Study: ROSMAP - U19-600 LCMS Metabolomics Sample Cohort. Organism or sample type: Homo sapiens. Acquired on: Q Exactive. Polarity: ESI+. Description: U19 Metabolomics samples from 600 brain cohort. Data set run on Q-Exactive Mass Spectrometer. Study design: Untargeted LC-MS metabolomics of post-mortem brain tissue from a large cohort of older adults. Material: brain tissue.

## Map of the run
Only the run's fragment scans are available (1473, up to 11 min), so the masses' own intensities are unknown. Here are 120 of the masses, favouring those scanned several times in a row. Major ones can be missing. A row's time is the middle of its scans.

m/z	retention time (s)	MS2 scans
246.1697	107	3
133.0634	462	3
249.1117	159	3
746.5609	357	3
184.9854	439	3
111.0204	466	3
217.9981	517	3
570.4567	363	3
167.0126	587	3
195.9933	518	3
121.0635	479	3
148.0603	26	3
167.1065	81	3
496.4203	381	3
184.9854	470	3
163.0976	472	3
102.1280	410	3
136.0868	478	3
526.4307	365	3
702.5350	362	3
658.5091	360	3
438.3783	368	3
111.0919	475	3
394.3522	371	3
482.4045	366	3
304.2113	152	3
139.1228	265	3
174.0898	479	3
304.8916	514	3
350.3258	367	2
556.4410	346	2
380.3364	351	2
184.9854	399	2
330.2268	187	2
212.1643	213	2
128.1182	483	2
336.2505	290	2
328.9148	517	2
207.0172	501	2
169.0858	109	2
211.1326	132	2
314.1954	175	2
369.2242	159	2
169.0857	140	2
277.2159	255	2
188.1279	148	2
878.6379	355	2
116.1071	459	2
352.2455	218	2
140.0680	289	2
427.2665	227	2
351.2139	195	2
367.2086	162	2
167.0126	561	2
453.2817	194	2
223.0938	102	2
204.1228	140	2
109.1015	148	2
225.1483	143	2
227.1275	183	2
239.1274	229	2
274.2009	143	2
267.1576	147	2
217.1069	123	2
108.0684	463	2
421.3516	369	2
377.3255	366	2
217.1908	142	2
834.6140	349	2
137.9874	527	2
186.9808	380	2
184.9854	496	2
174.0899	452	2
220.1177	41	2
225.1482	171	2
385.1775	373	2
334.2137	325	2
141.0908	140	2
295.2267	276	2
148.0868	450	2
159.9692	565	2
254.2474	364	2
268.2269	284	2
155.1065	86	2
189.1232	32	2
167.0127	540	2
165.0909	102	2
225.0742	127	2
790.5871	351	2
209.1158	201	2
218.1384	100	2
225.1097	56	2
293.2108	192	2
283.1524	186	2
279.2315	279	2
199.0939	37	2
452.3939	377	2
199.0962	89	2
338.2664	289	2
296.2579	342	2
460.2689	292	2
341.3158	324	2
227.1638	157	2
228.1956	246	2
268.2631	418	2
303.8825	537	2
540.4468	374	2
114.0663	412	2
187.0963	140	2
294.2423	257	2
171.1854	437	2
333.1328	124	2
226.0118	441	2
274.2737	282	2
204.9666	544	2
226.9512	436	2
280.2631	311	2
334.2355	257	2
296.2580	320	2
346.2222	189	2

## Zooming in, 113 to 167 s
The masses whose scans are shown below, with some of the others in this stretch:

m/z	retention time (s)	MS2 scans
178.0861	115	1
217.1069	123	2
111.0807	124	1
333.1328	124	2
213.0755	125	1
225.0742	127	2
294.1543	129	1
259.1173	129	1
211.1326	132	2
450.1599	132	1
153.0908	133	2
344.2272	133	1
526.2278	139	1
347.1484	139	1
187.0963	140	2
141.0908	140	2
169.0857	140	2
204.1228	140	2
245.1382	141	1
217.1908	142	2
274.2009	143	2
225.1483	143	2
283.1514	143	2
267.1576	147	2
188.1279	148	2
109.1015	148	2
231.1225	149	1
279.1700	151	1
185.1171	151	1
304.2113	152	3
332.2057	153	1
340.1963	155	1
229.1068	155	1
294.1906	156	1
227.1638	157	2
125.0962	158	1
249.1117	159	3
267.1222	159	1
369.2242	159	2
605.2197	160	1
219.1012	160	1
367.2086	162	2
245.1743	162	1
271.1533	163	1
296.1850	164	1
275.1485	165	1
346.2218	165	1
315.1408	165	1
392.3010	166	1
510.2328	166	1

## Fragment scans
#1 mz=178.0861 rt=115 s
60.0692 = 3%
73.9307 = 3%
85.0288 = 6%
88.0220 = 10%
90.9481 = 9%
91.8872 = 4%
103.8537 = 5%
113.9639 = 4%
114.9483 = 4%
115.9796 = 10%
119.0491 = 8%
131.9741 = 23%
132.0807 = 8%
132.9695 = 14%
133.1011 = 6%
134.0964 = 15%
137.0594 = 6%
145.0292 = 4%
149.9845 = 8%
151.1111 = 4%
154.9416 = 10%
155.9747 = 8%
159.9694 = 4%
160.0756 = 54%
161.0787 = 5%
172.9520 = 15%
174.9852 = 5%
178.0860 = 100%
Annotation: Best ion formula, uncertain: C10H12NO2+.

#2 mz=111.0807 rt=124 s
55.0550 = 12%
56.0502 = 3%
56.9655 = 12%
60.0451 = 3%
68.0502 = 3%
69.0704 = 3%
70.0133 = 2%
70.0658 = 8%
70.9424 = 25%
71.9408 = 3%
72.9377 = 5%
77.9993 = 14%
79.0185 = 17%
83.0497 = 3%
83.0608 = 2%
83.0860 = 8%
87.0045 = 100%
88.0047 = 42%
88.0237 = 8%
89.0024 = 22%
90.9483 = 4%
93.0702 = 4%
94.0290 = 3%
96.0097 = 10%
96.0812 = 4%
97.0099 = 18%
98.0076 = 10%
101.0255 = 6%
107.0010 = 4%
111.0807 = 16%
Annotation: Best ion formula, uncertain: C7H11O+. This ion alone may not settle the call. Some main peaks are unassigned, so the spectrum may be mixed.

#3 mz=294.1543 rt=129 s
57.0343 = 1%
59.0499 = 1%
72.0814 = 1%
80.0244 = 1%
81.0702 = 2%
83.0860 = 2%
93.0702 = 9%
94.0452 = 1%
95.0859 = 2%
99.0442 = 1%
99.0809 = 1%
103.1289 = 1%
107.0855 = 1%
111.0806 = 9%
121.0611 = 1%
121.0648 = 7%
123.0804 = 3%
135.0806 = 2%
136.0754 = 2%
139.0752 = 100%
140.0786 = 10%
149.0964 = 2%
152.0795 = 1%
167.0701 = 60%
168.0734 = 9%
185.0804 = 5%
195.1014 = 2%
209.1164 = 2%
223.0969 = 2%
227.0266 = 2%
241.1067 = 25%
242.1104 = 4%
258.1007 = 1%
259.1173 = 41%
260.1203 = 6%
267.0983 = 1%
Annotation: A weak lead: MG 9:2;O3, C12H20O7, [M+NH4]+.
Peak assignments: m/z 259.1173 C12H19O6+ loss of H2O + NH3 | m/z 241.1067 C12H17O5+ loss of 2 H2O + NH3 | m/z 185.0804 C9H13O4+ | m/z 167.0701 C9H11O3+ | m/z 139.0752 C8H11O2+ | m/z 121.0648 C8H9O+ | m/z 111.0806 C7H11O+ | m/z 93.0702 C7H9+

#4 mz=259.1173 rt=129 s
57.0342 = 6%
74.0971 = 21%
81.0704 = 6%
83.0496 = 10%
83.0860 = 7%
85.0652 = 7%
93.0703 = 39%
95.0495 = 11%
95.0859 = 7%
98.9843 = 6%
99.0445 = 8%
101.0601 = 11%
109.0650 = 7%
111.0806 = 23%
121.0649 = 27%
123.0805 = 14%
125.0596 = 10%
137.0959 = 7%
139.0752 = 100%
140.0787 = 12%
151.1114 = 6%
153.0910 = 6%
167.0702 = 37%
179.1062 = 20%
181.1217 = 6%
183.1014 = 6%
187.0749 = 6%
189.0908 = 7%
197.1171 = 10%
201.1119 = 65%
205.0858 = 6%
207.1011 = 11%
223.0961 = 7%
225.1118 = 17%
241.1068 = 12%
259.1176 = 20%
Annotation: Elutes with scan 3, and the two masses fit one molecule, C12H20O7, as [M+NH4]+ there and [M+H-H2O]+ here. So this ion is probably C12H19O6+.
Peak assignments: m/z 259.1176 precursor | m/z 241.1068 C12H17O5+ loss of H2O | m/z 223.0961 C12H15O4+ loss of 2 H2O | m/z 205.0858 C12H13O3+ loss of 3 H2O | m/z 201.1119 C10H17O4+ loss of C2H2O2 | m/z 197.1171 C11H17O3+ loss of CH2O3 | m/z 187.0749 C12H11O2+ | m/z 183.1014 C10H15O3+ loss of C2H4O3 | m/z 181.1217 C11H17O2+ loss of CH2O4 | m/z 179.1062 C11H15O2+ loss of CH4O4 | m/z 167.0702 C9H11O3+ loss of C3H8O3 | m/z 153.0910 C9H13O2+ | m/z 151.1114 C10H15O+ | m/z 139.0752 C8H11O2+ | m/z 137.0959 C9H13O+ | m/z 125.0596 C7H9O2+ | m/z 123.0805 C8H11O+ | m/z 121.0649 C8H9O+ | m/z 111.0806 C7H11O+ | m/z 109.0650 C7H9O+ | m/z 101.0601 C5H9O2+ | m/z 99.0445 C5H7O2+ | m/z 95.0859 C7H11+ | m/z 95.0495 C6H7O+ | m/z 93.0703 C7H9+ | m/z 85.0652 C5H9O+ | m/z 83.0860 C6H11+ | m/z 83.0496 C5H7O+ | m/z 81.0704 C6H9+ | m/z 57.0342 C3H5O+

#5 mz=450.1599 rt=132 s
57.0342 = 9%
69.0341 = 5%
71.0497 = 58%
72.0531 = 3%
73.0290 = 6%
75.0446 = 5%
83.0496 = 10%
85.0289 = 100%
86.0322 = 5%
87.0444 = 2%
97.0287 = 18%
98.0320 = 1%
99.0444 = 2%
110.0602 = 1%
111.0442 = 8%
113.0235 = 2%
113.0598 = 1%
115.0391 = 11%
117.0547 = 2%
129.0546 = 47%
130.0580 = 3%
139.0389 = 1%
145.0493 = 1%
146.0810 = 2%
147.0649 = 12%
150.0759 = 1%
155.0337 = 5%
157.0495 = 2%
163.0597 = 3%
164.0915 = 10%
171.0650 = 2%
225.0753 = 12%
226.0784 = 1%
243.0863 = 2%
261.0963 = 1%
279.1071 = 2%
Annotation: Ion C18H28NO12+, likely [M+NH4]+ of C18H24O12; structure open.
Peak assignments: m/z 225.0753 C11H13O5+ | m/z 164.0915 C6H14NO4+ | m/z 155.0337 C7H7O4+ | m/z 147.0649 C6H11O4+ | m/z 129.0546 C6H9O3+ | m/z 115.0391 C5H7O3+ | m/z 111.0442 C6H7O2+ | m/z 97.0287 C5H5O2+ | m/z 85.0289 C4H5O2+ | m/z 83.0496 C5H7O+ | m/z 75.0446 C3H7O2+ | m/z 73.0290 C3H5O2+ | m/z 71.0497 C4H7O+ | m/z 69.0341 C4H5O+ | m/z 57.0342 C3H5O+

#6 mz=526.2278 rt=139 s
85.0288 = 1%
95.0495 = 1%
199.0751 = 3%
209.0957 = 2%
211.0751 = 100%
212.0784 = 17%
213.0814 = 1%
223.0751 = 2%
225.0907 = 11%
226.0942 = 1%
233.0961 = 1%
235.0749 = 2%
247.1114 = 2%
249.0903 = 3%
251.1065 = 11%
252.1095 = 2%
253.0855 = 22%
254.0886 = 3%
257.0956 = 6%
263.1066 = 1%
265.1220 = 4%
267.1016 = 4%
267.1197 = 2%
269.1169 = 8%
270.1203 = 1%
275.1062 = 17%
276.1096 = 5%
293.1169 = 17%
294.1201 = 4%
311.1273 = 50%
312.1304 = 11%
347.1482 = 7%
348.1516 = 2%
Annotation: Ion C25H36NO11+, likely [M+NH4]+ of C25H32O11; structure open.
Peak assignments: m/z 275.1062 C19H15O2+ | m/z 269.1169 C17H17O3+ | m/z 257.0956 C19H13O+ | m/z 253.0855 C16H13O3+ | m/z 251.1065 C17H15O2+ | m/z 225.0907 C15H13O2+ | m/z 211.0751 C14H11O2+

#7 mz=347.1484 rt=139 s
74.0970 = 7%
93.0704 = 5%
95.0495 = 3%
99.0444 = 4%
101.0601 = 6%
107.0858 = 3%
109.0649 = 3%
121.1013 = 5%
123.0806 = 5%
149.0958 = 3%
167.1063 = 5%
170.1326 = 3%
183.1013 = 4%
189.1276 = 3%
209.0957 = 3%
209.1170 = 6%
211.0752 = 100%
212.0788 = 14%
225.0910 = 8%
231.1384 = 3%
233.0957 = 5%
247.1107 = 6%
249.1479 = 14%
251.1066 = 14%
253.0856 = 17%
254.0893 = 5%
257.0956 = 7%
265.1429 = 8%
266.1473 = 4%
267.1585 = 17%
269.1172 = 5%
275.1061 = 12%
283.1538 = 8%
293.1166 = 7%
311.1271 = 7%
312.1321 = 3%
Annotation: Ion C19H23O6+, likely [M+H]+ of C19H22O6; structure open.
Chance of each structure for C19H22O6 [M+H]+: Oc1ccc2cc1-c1cc(ccc1O)CC(O)C(O)CC(O)C(O)C2: 0.22 | Oc1ccc2cc1-c1cc(ccc1O)CC(O)C(O)C(O)CC(O)C2: 0.06 | other: 0.72
Peak assignments: m/z 293.1166 C19H17O3+ loss of 3 H2O | m/z 275.1061 C19H15O2+ | m/z 269.1172 C17H17O3+ loss of C2H6O3 | m/z 265.1429 C15H21O4+ loss of C4H2O2 | m/z 257.0956 C19H13O+ | m/z 253.0856 C16H13O3+ | m/z 251.1066 C17H15O2+ | m/z 249.1479 C15H21O3+ loss of C4H2O3 | m/z 233.0957 C17H13O+ | m/z 225.0910 C15H13O2+ | m/z 211.0752 C14H11O2+ | m/z 209.1170 C12H17O3+ | m/z 167.1063 C10H15O2+ | m/z 123.0806 C8H11O+ | m/z 121.1013 C9H13+ | m/z 101.0601 C5H9O2+ | m/z 99.0444 C5H7O2+ | m/z 93.0704 C7H9+

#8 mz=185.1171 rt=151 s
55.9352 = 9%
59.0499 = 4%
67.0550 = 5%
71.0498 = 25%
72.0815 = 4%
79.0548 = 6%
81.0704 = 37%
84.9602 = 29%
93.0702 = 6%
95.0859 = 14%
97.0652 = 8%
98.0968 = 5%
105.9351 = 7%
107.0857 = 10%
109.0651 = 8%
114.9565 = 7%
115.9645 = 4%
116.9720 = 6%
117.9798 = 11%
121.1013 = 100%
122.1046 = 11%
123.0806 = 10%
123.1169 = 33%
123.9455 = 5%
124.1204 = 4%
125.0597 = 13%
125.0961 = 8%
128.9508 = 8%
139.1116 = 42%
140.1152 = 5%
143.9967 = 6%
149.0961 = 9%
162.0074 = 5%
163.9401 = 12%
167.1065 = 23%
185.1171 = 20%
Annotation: Composition C10H17O3+; not identified further.
Peak assignments: m/z 185.1171 precursor | m/z 167.1065 C10H15O2+ loss of H2O | m/z 149.0961 C10H13O+ loss of 2 H2O | m/z 139.1116 C9H15O+ loss of CH2O2 | m/z 125.0961 C8H13O+ loss of C2H4O2 | m/z 125.0597 C7H9O2+ loss of C3H8O | m/z 123.1169 C9H15+ loss of CH2O3 | m/z 123.0806 C8H11O+ loss of C2H6O2 | m/z 121.1013 C9H13+ loss of CH2O2 + H2O | m/z 109.0651 C7H9O+ loss of C3H8O2 | m/z 107.0857 C8H11+ loss of C2H6O3 | m/z 97.0652 C6H9O+ loss of C4H8O2 | m/z 95.0859 C7H11+ loss of C3H6O3 | m/z 93.0702 C7H9+ loss of C3H8O3 | m/z 81.0704 C6H9+ | m/z 79.0548 C6H7+ | m/z 71.0498 C4H7O+ | m/z 67.0550 C5H7+

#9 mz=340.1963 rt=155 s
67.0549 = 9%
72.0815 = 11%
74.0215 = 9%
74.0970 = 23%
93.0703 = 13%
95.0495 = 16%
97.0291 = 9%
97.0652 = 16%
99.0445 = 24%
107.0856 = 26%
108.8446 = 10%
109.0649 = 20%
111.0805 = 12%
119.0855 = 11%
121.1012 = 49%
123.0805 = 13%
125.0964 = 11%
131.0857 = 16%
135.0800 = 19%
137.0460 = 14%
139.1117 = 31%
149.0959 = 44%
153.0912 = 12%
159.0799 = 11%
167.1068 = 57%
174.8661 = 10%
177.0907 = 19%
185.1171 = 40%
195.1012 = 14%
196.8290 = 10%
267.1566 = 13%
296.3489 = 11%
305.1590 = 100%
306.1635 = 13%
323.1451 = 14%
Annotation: Composition C14H30NO8+; not identified further.
Peak assignments: m/z 305.1590 C14H25O7+ loss of H2O + NH3 | m/z 195.1012 C11H15O3+ | m/z 185.1171 C10H17O3+ | m/z 177.0907 C11H13O2+ | m/z 167.1068 C10H15O2+ | m/z 159.0799 C11H11O+ | m/z 153.0912 C9H13O2+ | m/z 149.0959 C10H13O+ | m/z 139.1117 C9H15O+ | m/z 135.0800 C9H11O+ | m/z 131.0857 C10H11+ | m/z 125.0964 C8H13O+ | m/z 123.0805 C8H11O+ | m/z 121.1012 C9H13+ | m/z 119.0855 C9H11+ | m/z 111.0805 C7H11O+ | m/z 109.0649 C7H9O+ | m/z 107.0856 C8H11+ | m/z 99.0445 C5H7O2+ | m/z 97.0652 C6H9O+ | m/z 97.0291 C5H5O2+ | m/z 95.0495 C6H7O+ | m/z 93.0703 C7H9+ | m/z 67.0549 C5H7+

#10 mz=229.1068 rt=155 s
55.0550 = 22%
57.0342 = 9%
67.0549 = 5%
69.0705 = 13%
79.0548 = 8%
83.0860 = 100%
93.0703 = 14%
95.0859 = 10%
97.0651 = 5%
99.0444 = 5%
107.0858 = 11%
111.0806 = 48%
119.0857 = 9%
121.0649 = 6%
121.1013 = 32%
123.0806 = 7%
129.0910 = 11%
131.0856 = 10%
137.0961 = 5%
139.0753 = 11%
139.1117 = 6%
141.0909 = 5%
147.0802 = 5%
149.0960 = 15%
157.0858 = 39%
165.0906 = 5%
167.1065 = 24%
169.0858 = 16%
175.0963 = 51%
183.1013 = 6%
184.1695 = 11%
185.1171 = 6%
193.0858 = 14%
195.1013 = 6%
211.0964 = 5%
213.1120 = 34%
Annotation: Composition C11H17O5+; not identified further.
Peak assignments: m/z 211.0964 C11H15O4+ loss of H2O | m/z 193.0858 C11H13O3+ loss of 2 H2O | m/z 185.1171 C10H17O3+ loss of CO2 | m/z 183.1013 C10H15O3+ loss of CH2O2 | m/z 175.0963 C8H15O4+ loss of C3H2O | m/z 169.0858 C9H13O3+ loss of C2H4O2 | m/z 167.1065 C10H15O2+ loss of CH2O3 | m/z 165.0906 C10H13O2+ loss of CH2O2 + H2O | m/z 157.0858 C8H13O3+ loss of C3H4O2 | m/z 149.0960 C10H13O+ loss of CH4O4 | m/z 147.0802 C10H11O+ | m/z 141.0909 C8H13O2+ loss of C3H4O3 | m/z 139.1117 C9H15O+ loss of C2H2O4 | m/z 139.0753 C8H11O2+ loss of C3H6O3 | m/z 137.0961 C9H13O+ loss of C2H4O4 | m/z 131.0856 C10H11+ | m/z 129.0910 C7H13O2+ | m/z 123.0806 C8H11O+ | m/z 121.1013 C9H13+ | m/z 121.0649 C8H9O+ | m/z 119.0857 C9H11+ | m/z 111.0806 C7H11O+ | m/z 107.0858 C8H11+ | m/z 99.0444 C5H7O2+ | m/z 97.0651 C6H9O+ | m/z 95.0859 C7H11+ | m/z 93.0703 C7H9+ | m/z 83.0860 C6H11+ | m/z 79.0548 C6H7+ | m/z 69.0705 C5H9+ | m/z 67.0549 C5H7+ | m/z 57.0342 C3H5O+ | m/z 55.0550 C4H7+

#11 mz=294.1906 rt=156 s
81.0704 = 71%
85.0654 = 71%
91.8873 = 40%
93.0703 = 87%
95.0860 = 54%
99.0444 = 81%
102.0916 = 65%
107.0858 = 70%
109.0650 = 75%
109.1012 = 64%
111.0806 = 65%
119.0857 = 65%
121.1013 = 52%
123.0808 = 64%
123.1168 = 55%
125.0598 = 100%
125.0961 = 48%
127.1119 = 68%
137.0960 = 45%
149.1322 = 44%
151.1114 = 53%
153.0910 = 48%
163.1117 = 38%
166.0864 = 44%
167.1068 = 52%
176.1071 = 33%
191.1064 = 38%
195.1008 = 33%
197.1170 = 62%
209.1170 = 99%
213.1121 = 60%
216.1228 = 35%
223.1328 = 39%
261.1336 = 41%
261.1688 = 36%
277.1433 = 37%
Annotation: Composition C13H28NO6+; not identified further.
Peak assignments: m/z 223.1328 C13H19O3+ | m/z 216.1228 C10H18NO4+ | m/z 213.1121 C11H17O4+ | m/z 209.1170 C12H17O3+ | m/z 197.1170 C11H17O3+ | m/z 191.1064 C12H15O2+ | m/z 176.1071 C11H14NO+ | m/z 167.1068 C10H15O2+ | m/z 163.1117 C11H15O+ | m/z 153.0910 C9H13O2+ | m/z 151.1114 C10H15O+ | m/z 149.1322 C11H17+ | m/z 137.0960 C9H13O+ | m/z 127.1119 C8H15O+ | m/z 125.0961 C8H13O+ | m/z 125.0598 C7H9O2+ | m/z 123.1168 C9H15+ | m/z 123.0808 C8H11O+ | m/z 121.1013 C9H13+ | m/z 119.0857 C9H11+ | m/z 111.0806 C7H11O+ | m/z 109.1012 C8H13+ | m/z 109.0650 C7H9O+ | m/z 107.0858 C8H11+ | m/z 99.0444 C5H7O2+ | m/z 95.0860 C7H11+ | m/z 93.0703 C7H9+ | m/z 85.0654 C5H9O+ | m/z 81.0704 C6H9+

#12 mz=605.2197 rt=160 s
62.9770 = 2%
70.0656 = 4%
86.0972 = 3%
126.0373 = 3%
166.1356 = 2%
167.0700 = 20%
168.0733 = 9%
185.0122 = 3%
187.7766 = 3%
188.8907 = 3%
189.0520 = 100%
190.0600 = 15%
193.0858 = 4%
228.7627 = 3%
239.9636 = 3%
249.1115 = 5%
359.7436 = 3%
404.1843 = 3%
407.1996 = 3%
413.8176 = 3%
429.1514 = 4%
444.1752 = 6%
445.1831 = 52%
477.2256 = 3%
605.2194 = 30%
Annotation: Ion C28H38NaO13+, likely [M+Na]+ of C28H38O13; structure open.
Peak assignments: m/z 605.2194 precursor | m/z 445.1831 C22H30NaO8+ | m/z 429.1514 C21H26NaO8+ | m/z 249.1115 C14H17O4+ | m/z 193.0858 C11H13O3+ | m/z 190.0600 C9H11NaO3+• | m/z 189.0520 C9H10NaO3+ | m/z 167.0700 C9H11O3+

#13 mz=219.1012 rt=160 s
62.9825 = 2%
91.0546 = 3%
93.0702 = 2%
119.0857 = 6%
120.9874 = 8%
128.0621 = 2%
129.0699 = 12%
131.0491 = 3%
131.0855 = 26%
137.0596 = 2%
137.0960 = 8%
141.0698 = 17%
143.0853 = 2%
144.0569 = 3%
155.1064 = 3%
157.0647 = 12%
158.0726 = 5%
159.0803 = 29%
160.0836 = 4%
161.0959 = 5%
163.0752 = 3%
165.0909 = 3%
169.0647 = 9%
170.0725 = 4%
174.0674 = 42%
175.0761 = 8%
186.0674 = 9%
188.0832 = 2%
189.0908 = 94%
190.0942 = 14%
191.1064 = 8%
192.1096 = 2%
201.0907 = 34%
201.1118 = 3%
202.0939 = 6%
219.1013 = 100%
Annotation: Composition C13H15O3+; not identified further.
Peak assignments: m/z 219.1013 precursor | m/z 201.0907 C13H13O2+ loss of H2O | m/z 191.1064 C12H15O2+ loss of CO | m/z 189.0908 C12H13O2+ loss of CH2O | m/z 175.0761 C11H11O2+ loss of C2H4O | m/z 174.0674 C11H10O2+• | m/z 169.0647 C12H9O+ | m/z 161.0959 C11H13O+ loss of C2H2O2 | m/z 159.0803 C11H11O+ loss of C2H4O2 | m/z 157.0647 C11H9O+ loss of C2H6O2 | m/z 141.0698 C11H9+ loss of C2H6O3 | m/z 137.0960 C9H13O+ loss of C4H2O2 | m/z 131.0855 C10H11+ loss of C3H4O3 | m/z 129.0699 C10H9+ loss of C3H6O3 | m/z 119.0857 C9H11+

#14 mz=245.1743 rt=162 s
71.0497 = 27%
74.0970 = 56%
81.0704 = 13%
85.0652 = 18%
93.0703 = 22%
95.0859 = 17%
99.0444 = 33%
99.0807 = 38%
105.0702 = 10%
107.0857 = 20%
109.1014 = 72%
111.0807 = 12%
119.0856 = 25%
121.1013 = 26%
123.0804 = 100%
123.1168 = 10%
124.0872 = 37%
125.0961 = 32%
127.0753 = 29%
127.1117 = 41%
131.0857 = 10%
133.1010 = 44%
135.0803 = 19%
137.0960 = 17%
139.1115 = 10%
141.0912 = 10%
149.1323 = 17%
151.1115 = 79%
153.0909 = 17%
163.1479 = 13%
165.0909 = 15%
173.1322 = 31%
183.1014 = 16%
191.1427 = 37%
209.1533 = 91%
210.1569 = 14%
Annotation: Ion C13H25O4+, likely [M+H]+ of C13H24O4; structure open.
Peak assignments: m/z 209.1533 C13H21O2+ loss of 2 H2O | m/z 191.1427 C13H19O+ loss of 3 H2O | m/z 183.1014 C10H15O3+ | m/z 173.1322 C13H17+ | m/z 165.0909 C10H13O2+ | m/z 163.1479 C12H19+ | m/z 151.1115 C10H15O+ | m/z 149.1323 C11H17+ | m/z 141.0912 C8H13O2+ | m/z 139.1115 C9H15O+ | m/z 133.1010 C10H13+ | m/z 131.0857 C10H11+ | m/z 127.1117 C8H15O+ | m/z 127.0753 C7H11O2+ | m/z 125.0961 C8H13O+ | m/z 123.1168 C9H15+ | m/z 123.0804 C8H11O+ | m/z 121.1013 C9H13+ | m/z 119.0856 C9H11+ | m/z 111.0807 C7H11O+ | m/z 109.1014 C8H13+ | m/z 107.0857 C8H11+ | m/z 105.0702 C8H9+ | m/z 99.0807 C6H11O+ | m/z 99.0444 C5H7O2+ | m/z 95.0859 C7H11+ | m/z 93.0703 C7H9+ | m/z 85.0652 C5H9O+ | m/z 81.0704 C6H9+ | m/z 71.0497 C4H7O+

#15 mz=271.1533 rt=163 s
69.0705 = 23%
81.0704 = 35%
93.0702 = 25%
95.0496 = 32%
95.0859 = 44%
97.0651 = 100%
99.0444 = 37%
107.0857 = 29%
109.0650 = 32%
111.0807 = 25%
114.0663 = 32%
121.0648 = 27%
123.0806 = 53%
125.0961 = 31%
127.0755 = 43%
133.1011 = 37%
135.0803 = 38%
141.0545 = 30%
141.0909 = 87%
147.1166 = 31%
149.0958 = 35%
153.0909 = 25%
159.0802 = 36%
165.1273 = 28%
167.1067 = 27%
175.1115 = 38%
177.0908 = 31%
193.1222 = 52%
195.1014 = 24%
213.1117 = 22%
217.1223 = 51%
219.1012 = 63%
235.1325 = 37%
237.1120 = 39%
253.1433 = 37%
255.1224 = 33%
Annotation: Composition C14H23O5+; not identified further.
Peak assignments: m/z 255.1224 C13H19O5+ loss of CH4 | m/z 253.1433 C14H21O4+ loss of H2O | m/z 237.1120 C13H17O4+ | m/z 235.1325 C14H19O3+ loss of 2 H2O | m/z 219.1012 C13H15O3+ | m/z 217.1223 C14H17O2+ loss of 3 H2O | m/z 213.1117 C11H17O4+ loss of C3H6O | m/z 195.1014 C11H15O3+ loss of C3H8O2 | m/z 193.1222 C12H17O2+ loss of C2H6O3 | m/z 177.0908 C11H13O2+ | m/z 175.1115 C12H15O+ | m/z 167.1067 C10H15O2+ | m/z 165.1273 C11H17O+ | m/z 159.0802 C11H11O+ | m/z 153.0909 C9H13O2+ | m/z 149.0958 C10H13O+ | m/z 147.1166 C11H15+ | m/z 141.0909 C8H13O2+ | m/z 141.0545 C7H9O3+ | m/z 135.0803 C9H11O+ | m/z 133.1011 C10H13+ | m/z 127.0755 C7H11O2+ | m/z 125.0961 C8H13O+ | m/z 123.0806 C8H11O+ | m/z 121.0648 C8H9O+ | m/z 111.0807 C7H11O+ | m/z 109.0650 C7H9O+ | m/z 107.0857 C8H11+ | m/z 99.0444 C5H7O2+ | m/z 97.0651 C6H9O+ | m/z 95.0859 C7H11+ | m/z 95.0496 C6H7O+ | m/z 93.0702 C7H9+ | m/z 81.0704 C6H9+ | m/z 69.0705 C5H9+

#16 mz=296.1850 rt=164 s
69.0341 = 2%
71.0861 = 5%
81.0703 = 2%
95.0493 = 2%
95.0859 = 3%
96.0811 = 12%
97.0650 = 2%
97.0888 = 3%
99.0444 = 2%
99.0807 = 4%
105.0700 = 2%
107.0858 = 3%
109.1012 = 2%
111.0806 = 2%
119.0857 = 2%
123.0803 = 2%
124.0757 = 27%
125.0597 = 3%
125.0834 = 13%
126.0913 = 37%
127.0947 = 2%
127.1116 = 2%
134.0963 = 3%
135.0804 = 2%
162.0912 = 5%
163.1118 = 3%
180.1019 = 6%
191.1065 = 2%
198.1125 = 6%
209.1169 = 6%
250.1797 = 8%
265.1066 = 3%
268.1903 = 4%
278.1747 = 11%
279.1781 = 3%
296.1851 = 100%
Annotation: Composition C16H26NO4+; not identified further.
Peak assignments: m/z 296.1851 precursor | m/z 278.1747 C16H24NO3+ loss of H2O | m/z 268.1903 C15H26NO3+ loss of CO | m/z 250.1797 C15H24NO2+ loss of CH2O2 | m/z 209.1169 C12H17O3+ loss of C4H9NO | m/z 198.1125 C10H16NO3+ loss of C6H10O | m/z 191.1065 C12H15O2+ | m/z 180.1019 C10H14NO2+ | m/z 163.1118 C11H15O+ | m/z 162.0912 C10H12NO+ | m/z 135.0804 C9H11O+ | m/z 134.0963 C9H12N+ | m/z 127.1116 C8H15O+ | m/z 126.0913 C7H12NO+ | m/z 125.0597 C7H9O2+ | m/z 124.0757 C7H10NO+ | m/z 123.0803 C8H11O+ | m/z 119.0857 C9H11+ | m/z 111.0806 C7H11O+ | m/z 109.1012 C8H13+ | m/z 107.0858 C8H11+ | m/z 105.0700 C8H9+ | m/z 99.0807 C6H11O+ | m/z 99.0444 C5H7O2+ | m/z 97.0650 C6H9O+ | m/z 96.0811 C6H10N+ | m/z 95.0859 C7H11+ | m/z 95.0493 C6H7O+ | m/z 81.0703 C6H9+ | m/z 71.0861 C5H11+ | m/z 69.0341 C4H5O+

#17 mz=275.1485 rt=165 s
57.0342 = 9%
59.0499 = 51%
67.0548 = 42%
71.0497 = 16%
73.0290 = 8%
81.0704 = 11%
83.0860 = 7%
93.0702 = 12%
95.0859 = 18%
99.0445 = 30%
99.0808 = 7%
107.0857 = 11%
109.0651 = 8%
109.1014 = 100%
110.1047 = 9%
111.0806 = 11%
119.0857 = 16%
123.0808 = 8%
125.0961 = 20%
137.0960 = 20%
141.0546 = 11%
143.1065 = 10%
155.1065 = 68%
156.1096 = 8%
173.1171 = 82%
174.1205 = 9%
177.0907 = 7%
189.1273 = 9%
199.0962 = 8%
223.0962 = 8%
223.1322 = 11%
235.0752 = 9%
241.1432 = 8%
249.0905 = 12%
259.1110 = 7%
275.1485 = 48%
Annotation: Best ion formula, uncertain: C13H23O6+.
Peak assignments: m/z 275.1485 precursor | m/z 223.0962 C12H15O4+ | m/z 199.0962 C10H15O4+ loss of C3H8O2 | m/z 177.0907 C11H13O2+ | m/z 173.1171 C9H17O3+ | m/z 155.1065 C9H15O2+ | m/z 143.1065 C8H15O2+ | m/z 141.0546 C7H9O3+ | m/z 137.0960 C9H13O+ | m/z 125.0961 C8H13O+ | m/z 123.0808 C8H11O+ | m/z 119.0857 C9H11+ | m/z 111.0806 C7H11O+ | m/z 109.1014 C8H13+ | m/z 109.0651 C7H9O+ | m/z 107.0857 C8H11+ | m/z 99.0808 C6H11O+ | m/z 99.0445 C5H7O2+ | m/z 95.0859 C7H11+ | m/z 93.0702 C7H9+ | m/z 83.0860 C6H11+ | m/z 81.0704 C6H9+ | m/z 73.0290 C3H5O2+ | m/z 71.0497 C4H7O+ | m/z 67.0548 C5H7+ | m/z 59.0499 C3H7O+ | m/z 57.0342 C3H5O+

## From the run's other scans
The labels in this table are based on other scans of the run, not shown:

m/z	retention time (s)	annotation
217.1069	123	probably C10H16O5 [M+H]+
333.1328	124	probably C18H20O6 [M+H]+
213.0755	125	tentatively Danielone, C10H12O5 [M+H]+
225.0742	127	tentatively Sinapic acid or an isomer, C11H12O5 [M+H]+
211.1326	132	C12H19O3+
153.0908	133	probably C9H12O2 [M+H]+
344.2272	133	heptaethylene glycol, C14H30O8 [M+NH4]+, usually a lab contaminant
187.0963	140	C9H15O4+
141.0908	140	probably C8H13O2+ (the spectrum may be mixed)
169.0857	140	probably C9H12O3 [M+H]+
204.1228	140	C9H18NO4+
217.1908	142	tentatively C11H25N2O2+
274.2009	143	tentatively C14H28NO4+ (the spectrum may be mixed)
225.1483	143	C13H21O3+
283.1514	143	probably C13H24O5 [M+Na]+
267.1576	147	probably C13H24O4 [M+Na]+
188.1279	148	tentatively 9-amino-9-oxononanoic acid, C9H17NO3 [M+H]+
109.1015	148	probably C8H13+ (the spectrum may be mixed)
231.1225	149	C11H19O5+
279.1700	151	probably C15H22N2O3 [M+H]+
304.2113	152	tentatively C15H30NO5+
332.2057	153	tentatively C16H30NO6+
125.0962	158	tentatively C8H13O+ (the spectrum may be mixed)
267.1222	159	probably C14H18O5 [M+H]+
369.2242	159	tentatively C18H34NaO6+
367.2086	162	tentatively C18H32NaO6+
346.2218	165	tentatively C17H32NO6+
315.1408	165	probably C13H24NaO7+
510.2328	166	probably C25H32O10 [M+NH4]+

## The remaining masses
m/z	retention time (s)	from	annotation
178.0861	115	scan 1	tentatively C10H12NO2+
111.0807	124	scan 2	tentatively C7H11O+ (the spectrum may be mixed)
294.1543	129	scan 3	tentatively MG 9:2;O3, C12H20O7 [M+NH4]+
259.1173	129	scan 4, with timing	probably [M+H-H2O]+ of the molecule that gives 294.1543 (tentatively MG 9:2;O3)
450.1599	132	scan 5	probably C18H24O12 [M+NH4]+
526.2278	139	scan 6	probably C25H32O11 [M+NH4]+
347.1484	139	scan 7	probably C19H22O6 [M+H]+
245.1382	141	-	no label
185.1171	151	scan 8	C10H17O3+
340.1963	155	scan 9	C14H30NO8+
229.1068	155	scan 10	C11H17O5+
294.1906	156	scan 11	C13H28NO6+
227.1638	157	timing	probably [M+H-H2O]+ of the molecule that gives 245.1743 (C13H24O4)
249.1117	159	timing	probably [M+H-H2O]+ of the molecule that gives 267.1222 (C14H18O5)
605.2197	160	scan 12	probably C28H38O13 [M+Na]+
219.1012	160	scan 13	C13H15O3+
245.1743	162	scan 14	probably C13H24O4 [M+H]+
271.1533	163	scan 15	C14H23O5+
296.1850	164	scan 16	C16H26NO4+
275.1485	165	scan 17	tentatively C13H23O6+
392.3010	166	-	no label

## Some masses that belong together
- At 129 s, 2 masses probably come from one molecule, tentatively MG 9:2;O3 (C12H20O7): 294.1543 [M+NH4]+ and 259.1173 [M+H-H2O]+.
- At 159 s, 2 masses probably come from one molecule, C14H18O5: 267.1222 [M+H]+ and 249.1117 [M+H-H2O]+.
- At 162 s, 2 masses probably come from one molecule, C13H24O4: 245.1743 [M+H]+ and 227.1638 [M+H-H2O]+.